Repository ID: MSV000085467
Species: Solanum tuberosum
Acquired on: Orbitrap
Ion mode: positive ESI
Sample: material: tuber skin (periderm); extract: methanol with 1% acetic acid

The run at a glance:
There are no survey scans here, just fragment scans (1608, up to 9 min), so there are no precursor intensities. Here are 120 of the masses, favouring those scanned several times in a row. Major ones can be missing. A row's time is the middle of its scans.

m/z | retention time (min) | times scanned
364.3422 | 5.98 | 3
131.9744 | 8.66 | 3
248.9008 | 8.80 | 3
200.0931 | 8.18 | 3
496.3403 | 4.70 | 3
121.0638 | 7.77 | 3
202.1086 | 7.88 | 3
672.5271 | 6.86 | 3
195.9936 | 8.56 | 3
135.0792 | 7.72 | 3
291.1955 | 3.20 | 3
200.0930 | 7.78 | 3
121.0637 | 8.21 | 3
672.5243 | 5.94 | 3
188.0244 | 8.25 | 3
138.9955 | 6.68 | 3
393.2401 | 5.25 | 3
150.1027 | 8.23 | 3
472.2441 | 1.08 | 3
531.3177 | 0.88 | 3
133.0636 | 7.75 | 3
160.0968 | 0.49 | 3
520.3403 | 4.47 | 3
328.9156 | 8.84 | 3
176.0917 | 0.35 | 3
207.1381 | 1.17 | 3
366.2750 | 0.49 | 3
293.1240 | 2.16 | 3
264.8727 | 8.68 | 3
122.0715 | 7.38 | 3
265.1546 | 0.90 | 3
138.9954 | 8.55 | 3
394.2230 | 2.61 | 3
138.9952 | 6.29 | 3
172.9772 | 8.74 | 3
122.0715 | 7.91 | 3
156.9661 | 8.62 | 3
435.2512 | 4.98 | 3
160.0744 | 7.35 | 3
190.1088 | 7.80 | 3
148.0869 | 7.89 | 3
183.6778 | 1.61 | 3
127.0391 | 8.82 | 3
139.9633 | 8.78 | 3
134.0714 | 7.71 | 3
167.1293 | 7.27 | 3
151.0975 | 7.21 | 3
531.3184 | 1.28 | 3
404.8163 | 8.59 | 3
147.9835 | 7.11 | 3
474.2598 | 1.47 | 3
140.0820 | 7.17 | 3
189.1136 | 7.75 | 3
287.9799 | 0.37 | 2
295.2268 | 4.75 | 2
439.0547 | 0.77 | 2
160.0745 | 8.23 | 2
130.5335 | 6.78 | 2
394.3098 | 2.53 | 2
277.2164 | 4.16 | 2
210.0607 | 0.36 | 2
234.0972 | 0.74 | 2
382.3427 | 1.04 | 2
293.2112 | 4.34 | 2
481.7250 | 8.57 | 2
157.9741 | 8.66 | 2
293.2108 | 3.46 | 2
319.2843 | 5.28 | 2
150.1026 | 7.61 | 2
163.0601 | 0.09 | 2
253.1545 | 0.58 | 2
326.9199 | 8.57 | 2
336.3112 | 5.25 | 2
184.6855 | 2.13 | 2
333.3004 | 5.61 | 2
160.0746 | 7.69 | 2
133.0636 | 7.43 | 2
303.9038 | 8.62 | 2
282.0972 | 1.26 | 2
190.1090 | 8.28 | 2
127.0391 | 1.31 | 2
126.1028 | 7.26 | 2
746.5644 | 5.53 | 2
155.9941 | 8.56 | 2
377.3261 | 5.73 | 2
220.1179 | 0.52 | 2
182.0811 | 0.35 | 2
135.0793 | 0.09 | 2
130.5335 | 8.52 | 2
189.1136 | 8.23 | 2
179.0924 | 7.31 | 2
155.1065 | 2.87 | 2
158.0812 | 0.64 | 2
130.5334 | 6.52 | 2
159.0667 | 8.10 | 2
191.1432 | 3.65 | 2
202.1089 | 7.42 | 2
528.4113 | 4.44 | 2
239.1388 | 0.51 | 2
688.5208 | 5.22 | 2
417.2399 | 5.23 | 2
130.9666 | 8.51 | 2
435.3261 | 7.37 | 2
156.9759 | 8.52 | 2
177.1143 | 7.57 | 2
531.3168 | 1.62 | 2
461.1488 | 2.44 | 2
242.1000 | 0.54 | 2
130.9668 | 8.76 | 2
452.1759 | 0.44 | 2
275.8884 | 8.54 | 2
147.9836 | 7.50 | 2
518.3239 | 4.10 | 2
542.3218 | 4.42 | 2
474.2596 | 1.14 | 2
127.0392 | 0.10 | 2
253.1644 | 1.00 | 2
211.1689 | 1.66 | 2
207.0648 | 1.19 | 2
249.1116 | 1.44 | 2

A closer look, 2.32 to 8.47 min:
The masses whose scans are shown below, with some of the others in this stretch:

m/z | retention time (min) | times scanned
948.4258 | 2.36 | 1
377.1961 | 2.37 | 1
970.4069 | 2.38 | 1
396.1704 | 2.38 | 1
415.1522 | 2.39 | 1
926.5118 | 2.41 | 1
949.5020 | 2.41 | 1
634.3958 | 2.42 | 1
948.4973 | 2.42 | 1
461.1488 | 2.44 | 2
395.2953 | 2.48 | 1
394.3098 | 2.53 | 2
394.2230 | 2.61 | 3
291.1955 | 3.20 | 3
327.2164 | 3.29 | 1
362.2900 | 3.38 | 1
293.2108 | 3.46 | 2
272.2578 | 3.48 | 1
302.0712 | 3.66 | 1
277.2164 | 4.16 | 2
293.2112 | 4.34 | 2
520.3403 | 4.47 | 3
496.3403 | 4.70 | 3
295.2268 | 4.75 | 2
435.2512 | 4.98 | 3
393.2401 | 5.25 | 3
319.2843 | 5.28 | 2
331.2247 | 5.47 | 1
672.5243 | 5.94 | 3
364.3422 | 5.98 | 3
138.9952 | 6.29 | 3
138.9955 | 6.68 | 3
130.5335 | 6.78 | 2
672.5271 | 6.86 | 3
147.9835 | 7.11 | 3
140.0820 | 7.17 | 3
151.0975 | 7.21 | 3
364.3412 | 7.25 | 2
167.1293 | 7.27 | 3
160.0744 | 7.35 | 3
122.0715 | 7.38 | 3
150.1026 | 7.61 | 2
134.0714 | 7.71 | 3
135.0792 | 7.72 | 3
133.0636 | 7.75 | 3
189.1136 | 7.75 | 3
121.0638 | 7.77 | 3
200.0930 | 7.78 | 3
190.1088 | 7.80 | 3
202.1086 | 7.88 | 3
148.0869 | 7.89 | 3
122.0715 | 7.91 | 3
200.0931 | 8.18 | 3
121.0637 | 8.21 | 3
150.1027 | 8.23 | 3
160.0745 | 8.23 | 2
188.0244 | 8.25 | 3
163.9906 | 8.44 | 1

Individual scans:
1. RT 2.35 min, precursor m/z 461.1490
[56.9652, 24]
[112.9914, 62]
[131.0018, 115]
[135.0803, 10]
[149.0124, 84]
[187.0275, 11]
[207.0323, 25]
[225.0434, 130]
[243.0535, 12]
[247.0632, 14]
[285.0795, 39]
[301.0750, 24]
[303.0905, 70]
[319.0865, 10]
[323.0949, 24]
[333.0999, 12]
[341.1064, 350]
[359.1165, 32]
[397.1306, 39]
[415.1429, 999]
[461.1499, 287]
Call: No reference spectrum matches. Formula candidates: C21H25N4O6S+ 0.48. Losses from the precursor: CH2O2 to 415.1429.

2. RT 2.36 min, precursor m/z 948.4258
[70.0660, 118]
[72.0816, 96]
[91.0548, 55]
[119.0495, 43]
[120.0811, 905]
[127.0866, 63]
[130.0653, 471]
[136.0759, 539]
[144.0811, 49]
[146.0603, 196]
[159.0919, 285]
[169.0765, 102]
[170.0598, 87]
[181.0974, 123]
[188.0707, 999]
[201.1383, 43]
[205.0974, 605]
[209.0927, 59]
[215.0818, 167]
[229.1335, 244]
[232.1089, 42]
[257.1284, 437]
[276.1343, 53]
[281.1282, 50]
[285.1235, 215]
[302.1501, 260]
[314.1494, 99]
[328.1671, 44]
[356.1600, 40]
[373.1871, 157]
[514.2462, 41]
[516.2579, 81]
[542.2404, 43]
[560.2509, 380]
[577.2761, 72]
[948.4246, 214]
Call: C49H58N9O11+; most likely C49H57N9O11 as [M+H]+. No structure assigned. Class: Carboxylic acids and derivatives.

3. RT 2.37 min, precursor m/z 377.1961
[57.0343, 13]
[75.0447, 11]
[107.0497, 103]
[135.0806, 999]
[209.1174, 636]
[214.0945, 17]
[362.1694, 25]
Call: Fragments: 209.1174 C12H17O3+, 135.0806 C9H11O+. [M+H]+ of C21H28O6, probably Bisphenol A bis(2,3-dihydroxypropyl) ether, CC(C)(c1ccc(OCC(O)CO)cc1)c1ccc(OCC(O)CO)cc1. Class: Benzene and substituted derivatives.
Chance of each structure for C21H28O6 [M+H]+: Bisphenol A bis(2,3-dihydroxypropyl) ether, CC(C)(c1ccc(OCC(O)CO)cc1)c1ccc(OCC(O)CO)cc1, p=0.85; other, p=0.15

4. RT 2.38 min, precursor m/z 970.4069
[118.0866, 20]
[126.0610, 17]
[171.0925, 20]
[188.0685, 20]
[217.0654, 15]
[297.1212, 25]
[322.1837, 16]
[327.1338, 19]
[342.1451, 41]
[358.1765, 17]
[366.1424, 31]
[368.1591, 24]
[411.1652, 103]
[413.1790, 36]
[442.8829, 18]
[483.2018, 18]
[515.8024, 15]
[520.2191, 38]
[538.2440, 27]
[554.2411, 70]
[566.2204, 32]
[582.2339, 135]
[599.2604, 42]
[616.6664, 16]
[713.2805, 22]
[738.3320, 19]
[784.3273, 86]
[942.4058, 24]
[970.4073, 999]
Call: Elutes with scan 2, and together they fit one molecule, C49H57N9O11, as [M+H]+ there and [M+Na]+ here. The ion is then C49H57N9NaO11+.

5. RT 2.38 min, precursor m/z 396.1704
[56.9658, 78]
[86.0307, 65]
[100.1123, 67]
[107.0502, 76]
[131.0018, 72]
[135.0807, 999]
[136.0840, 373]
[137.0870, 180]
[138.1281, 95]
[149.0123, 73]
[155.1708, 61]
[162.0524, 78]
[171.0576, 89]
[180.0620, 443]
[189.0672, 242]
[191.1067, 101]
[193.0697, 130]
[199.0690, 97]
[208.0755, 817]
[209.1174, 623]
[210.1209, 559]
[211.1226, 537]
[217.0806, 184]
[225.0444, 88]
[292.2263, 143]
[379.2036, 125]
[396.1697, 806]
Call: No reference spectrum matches. Formula: undetermined. By mass alone: 138.1281 C9H16N+, 135.0807 C9H11O+, 100.1123 C6H14N+.

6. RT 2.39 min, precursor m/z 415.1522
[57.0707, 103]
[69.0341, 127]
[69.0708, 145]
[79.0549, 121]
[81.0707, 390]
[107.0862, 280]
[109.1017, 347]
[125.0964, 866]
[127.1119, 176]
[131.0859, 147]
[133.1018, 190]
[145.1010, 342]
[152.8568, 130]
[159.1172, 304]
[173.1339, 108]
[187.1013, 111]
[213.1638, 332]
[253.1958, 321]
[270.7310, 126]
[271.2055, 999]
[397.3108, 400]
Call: Elutes with scan 3, and the two masses fit one molecule, C21H28O6, as [M+H]+ there and [M+K]+ here. [M+K]+ of C21H28O6; a weak lead is Bisphenol A bis(2,3-dihydroxypropyl) ether, CC(C)(c1ccc(OCC(O)CO)cc1)c1ccc(OCC(O)CO)cc1 or something close to it. Another ion of the same compound would help confirm this.

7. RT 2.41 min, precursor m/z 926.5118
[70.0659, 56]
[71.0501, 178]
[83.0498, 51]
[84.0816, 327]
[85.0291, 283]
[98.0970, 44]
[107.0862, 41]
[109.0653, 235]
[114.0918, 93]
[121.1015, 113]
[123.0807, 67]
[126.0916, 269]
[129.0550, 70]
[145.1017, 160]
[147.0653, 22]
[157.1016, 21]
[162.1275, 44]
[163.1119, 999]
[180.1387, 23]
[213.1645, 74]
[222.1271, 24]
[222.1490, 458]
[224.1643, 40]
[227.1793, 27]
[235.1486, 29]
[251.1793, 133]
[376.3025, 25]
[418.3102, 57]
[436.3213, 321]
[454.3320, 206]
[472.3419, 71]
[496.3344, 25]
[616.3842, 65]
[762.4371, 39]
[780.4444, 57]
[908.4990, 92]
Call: Fragments: 436.3213 C29H42NO2+, 222.1490 C13H20NO2+, 163.1119 C11H15O+, 84.0816 C5H10N+. C47H76NO17+; most likely C47H75NO17 as [M+H]+. No structure assigned. Class: Steroids and steroid derivatives.

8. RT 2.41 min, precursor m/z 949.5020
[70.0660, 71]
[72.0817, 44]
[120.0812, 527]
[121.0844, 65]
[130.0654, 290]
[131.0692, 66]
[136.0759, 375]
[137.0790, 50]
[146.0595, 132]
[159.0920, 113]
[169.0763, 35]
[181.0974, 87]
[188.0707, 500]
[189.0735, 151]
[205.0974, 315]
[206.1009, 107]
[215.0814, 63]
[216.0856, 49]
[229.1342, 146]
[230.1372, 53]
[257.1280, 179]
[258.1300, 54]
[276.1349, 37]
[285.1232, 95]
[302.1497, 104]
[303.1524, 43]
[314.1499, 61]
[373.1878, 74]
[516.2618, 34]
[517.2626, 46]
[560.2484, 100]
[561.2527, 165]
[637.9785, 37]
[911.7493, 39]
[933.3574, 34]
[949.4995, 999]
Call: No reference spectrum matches. Formula: undetermined. By mass alone: 159.0920 C10H11N2+, 136.0759 C8H10NO+, 130.0654 C9H8N+, 120.0812 C8H10N+.

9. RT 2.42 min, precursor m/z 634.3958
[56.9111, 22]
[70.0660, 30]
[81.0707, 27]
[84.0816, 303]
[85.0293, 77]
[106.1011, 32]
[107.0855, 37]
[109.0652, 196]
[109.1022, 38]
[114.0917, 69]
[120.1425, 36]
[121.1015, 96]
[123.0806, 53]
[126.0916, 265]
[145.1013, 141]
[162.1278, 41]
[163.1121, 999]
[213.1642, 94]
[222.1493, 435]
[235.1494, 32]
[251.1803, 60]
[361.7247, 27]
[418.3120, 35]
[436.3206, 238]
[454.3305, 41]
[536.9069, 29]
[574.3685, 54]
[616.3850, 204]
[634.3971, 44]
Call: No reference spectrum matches. Formula: undetermined. Losses from the precursor: H2O to 616.3850. By mass alone: 163.1121 C11H15O+, 145.1013 C11H13+, 126.0916 C7H12NO+, 121.1015 C9H13+, 109.0652 C7H9O+.

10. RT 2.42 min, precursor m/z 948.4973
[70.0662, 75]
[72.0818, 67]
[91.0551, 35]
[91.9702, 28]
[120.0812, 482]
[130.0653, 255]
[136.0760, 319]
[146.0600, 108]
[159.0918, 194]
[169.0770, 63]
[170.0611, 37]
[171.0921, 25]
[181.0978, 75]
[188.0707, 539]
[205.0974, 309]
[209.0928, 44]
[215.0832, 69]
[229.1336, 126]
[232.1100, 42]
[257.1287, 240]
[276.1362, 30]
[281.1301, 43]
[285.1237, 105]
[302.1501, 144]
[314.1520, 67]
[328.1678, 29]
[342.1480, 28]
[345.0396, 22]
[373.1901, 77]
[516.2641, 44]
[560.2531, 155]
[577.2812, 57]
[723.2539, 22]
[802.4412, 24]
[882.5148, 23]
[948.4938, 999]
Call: Elutes with scan 7, and together they fit one molecule, C47H75NO17, as [M+H]+ there and [M+Na]+ here. The ion is then C47H75NNaO17+.

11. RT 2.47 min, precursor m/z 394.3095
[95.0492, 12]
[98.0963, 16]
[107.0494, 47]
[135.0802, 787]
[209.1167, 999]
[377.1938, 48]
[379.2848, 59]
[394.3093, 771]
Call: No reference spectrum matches. Formula candidates: C20H45NO4P+ 0.22.

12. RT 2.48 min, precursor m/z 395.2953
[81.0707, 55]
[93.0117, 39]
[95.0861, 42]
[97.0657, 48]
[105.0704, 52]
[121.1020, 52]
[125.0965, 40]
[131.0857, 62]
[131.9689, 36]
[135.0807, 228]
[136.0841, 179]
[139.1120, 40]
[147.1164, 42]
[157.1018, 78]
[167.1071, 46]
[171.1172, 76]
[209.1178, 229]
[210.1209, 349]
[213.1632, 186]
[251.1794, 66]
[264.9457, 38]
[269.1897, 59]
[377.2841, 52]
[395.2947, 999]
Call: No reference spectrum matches. Formula: undetermined. By mass alone: 171.1172 C13H15+, 157.1018 C12H13+, 135.0807 C9H11O+, 131.0857 C10H11+, 105.0704 C8H9+.

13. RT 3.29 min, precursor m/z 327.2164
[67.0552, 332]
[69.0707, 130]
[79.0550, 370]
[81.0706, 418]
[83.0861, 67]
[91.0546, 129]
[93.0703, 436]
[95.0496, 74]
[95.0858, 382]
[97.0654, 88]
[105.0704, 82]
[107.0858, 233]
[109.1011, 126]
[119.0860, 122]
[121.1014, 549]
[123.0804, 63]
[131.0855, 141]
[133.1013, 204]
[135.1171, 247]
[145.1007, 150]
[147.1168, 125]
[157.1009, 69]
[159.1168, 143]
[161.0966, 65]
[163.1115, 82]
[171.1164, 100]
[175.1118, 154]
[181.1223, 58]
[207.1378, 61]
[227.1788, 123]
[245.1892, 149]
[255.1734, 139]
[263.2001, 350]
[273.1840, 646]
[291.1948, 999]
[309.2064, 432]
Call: Assigned product ions: 291.1948 C18H27O3+, 121.1014 C9H13+. C18H31O5+; most likely C18H30O5 as [M+H]+. No structure assigned.

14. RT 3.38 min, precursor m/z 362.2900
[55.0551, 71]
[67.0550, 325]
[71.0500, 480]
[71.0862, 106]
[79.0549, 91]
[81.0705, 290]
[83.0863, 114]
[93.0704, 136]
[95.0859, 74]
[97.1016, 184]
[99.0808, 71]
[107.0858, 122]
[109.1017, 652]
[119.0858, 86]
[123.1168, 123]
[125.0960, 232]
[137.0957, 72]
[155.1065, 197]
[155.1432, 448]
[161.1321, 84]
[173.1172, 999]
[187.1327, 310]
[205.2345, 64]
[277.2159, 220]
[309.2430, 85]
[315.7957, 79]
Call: Fragment formulas: 173.1172 C9H17O3+, 109.1017 C8H13+, 71.0500 C4H7O+. Tentatively the lipid FA 19:1;O3 (C19H36O5, [M+NH4]+).

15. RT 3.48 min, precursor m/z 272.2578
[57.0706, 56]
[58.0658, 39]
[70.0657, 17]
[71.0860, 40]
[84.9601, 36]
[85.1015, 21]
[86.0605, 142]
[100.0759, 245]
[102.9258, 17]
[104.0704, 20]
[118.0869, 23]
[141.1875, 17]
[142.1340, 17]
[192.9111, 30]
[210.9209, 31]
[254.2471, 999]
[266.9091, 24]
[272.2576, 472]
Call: Peaks explained: 100.0759 C5H10NO+, 86.0605 C4H8NO+, 57.0706 C4H9+. C16H34NO2+; most likely C16H33NO2 as [M+H]+. No structure assigned.

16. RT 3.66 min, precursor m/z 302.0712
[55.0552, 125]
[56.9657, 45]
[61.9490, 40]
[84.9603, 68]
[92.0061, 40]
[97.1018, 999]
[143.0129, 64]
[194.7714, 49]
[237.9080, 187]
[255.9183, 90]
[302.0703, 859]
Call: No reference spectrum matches. Formula candidates: C14H18Cl2NO2+ 0.23. By mass alone: 97.1018 C7H13+.

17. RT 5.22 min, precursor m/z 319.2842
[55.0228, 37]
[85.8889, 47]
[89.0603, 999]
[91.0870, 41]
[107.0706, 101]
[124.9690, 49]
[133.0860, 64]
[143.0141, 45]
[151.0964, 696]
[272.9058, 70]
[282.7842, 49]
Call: Fragments: 151.0964 C6H15O4+, 107.0706 C4H11O3+. Likely Triethylene Glycol Monododecyl Ether, CCCCCCCCCCCCOCCOCCOCCO or a close isomer (C18H38O4, [M+H]+). Class: Organooxygen compounds.

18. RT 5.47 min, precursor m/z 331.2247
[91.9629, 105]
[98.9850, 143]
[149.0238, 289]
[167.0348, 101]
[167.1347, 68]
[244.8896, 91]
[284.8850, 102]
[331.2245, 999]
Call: The ion is C19H32NaO3+. Another ion of the same compound would help confirm this.

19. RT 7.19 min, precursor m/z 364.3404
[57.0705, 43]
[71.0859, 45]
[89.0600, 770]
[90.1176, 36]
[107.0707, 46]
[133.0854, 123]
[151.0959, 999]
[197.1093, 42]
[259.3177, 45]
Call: Fragments: 151.0959 C6H15O4+, 107.0707 C4H11O3+, 71.0859 C5H11+. [M+NH4]+ of C20H42O4; a weak lead is 2-[2-(2-tetradecoxyethoxy)ethoxy]ethanol, CCCCCCCCCCCCCCOCCOCCOCCO or something close to it. Class: Organooxygen compounds.

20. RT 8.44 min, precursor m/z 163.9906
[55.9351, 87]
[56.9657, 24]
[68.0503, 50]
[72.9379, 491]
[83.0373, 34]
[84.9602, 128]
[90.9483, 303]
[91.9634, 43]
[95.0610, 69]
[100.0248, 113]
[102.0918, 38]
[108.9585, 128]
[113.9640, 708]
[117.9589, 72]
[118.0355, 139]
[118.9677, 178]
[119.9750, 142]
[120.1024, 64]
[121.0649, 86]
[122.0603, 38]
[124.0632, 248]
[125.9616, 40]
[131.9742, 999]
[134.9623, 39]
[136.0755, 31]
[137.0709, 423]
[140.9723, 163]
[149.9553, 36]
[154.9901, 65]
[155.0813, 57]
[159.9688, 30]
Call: Reads as inorganic or metal-containing ion.

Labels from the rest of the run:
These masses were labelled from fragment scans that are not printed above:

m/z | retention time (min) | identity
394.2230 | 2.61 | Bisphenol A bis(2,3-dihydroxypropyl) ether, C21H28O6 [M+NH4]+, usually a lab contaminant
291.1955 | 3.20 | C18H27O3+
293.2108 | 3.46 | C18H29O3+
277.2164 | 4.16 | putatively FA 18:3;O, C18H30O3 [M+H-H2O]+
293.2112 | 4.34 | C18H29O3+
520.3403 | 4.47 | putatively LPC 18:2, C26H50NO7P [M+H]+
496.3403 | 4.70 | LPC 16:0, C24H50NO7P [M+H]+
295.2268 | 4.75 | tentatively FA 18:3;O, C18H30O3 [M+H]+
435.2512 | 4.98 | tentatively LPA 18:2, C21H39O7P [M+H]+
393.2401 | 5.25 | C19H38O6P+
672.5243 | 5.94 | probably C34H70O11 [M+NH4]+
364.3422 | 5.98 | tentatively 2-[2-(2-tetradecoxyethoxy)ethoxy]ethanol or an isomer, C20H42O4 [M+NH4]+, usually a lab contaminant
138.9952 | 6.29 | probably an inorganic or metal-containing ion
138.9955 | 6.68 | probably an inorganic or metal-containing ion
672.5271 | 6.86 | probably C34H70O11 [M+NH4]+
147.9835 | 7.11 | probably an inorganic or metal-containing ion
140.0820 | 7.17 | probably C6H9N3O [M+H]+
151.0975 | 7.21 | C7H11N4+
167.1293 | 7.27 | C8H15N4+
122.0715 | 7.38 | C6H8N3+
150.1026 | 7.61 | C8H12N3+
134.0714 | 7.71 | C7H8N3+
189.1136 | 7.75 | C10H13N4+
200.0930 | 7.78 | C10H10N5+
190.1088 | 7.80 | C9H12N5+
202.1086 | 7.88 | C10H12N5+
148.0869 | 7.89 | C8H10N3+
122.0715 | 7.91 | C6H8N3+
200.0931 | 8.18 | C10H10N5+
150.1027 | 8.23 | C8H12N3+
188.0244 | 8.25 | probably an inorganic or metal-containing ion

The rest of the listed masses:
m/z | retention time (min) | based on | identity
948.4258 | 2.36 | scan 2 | probably C49H57N9O11 [M+H]+
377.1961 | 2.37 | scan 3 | likely Bisphenol A bis(2,3-dihydroxypropyl) ether, C21H28O6 [M+H]+, usually a lab contaminant
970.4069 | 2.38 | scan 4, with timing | probably [M+Na]+ of the molecule that gives 948.4258 (C49H57N9O11)
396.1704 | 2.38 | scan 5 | unassigned
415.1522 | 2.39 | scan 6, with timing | probably [M+K]+ of the molecule that gives 377.1961 (likely Bisphenol A bis(2,3-dihydroxypropyl) ether), usually a lab contaminant
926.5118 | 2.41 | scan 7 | probably C47H75NO17 [M+H]+
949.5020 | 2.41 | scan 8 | unassigned
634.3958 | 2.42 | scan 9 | unassigned
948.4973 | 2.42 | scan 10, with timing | probably [M+Na]+ of the molecule that gives 926.5118 (C47H75NO17)
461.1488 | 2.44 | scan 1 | unassigned
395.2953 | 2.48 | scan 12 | unassigned
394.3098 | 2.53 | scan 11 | unassigned
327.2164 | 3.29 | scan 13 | probably C18H30O5 [M+H]+
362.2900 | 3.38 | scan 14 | tentatively FA 19:1;O3, C19H36O5 [M+NH4]+
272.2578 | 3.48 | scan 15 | probably C16H33NO2 [M+H]+
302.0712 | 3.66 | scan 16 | unassigned
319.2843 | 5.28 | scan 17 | likely Triethylene Glycol Monododecyl Ether or an isomer, C18H38O4 [M+H]+, usually a lab contaminant
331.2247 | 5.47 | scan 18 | probably C19H32NaO3+
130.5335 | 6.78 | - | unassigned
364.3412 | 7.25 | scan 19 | tentatively 2-[2-(2-tetradecoxyethoxy)ethoxy]ethanol or an isomer, C20H42O4 [M+NH4]+, usually a lab contaminant
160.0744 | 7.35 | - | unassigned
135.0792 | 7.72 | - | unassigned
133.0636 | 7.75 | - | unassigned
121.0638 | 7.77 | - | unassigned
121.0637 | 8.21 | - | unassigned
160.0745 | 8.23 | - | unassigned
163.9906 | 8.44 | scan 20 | probably an inorganic or metal-containing ion

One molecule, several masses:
- At 2.36 min, 2 masses probably come from one molecule, C49H57N9O11: 948.4258 [M+H]+ and 970.4069 [M+Na]+.
- At 2.37 min, 2 masses probably come from one molecule, likely Bisphenol A bis(2,3-dihydroxypropyl) ether (C21H28O6), usually a lab contaminant: 377.1961 [M+H]+ and 415.1522 [M+K]+.
- At 2.41 min, 2 masses probably come from one molecule, C47H75NO17: 926.5118 [M+H]+ and 948.4973 [M+Na]+.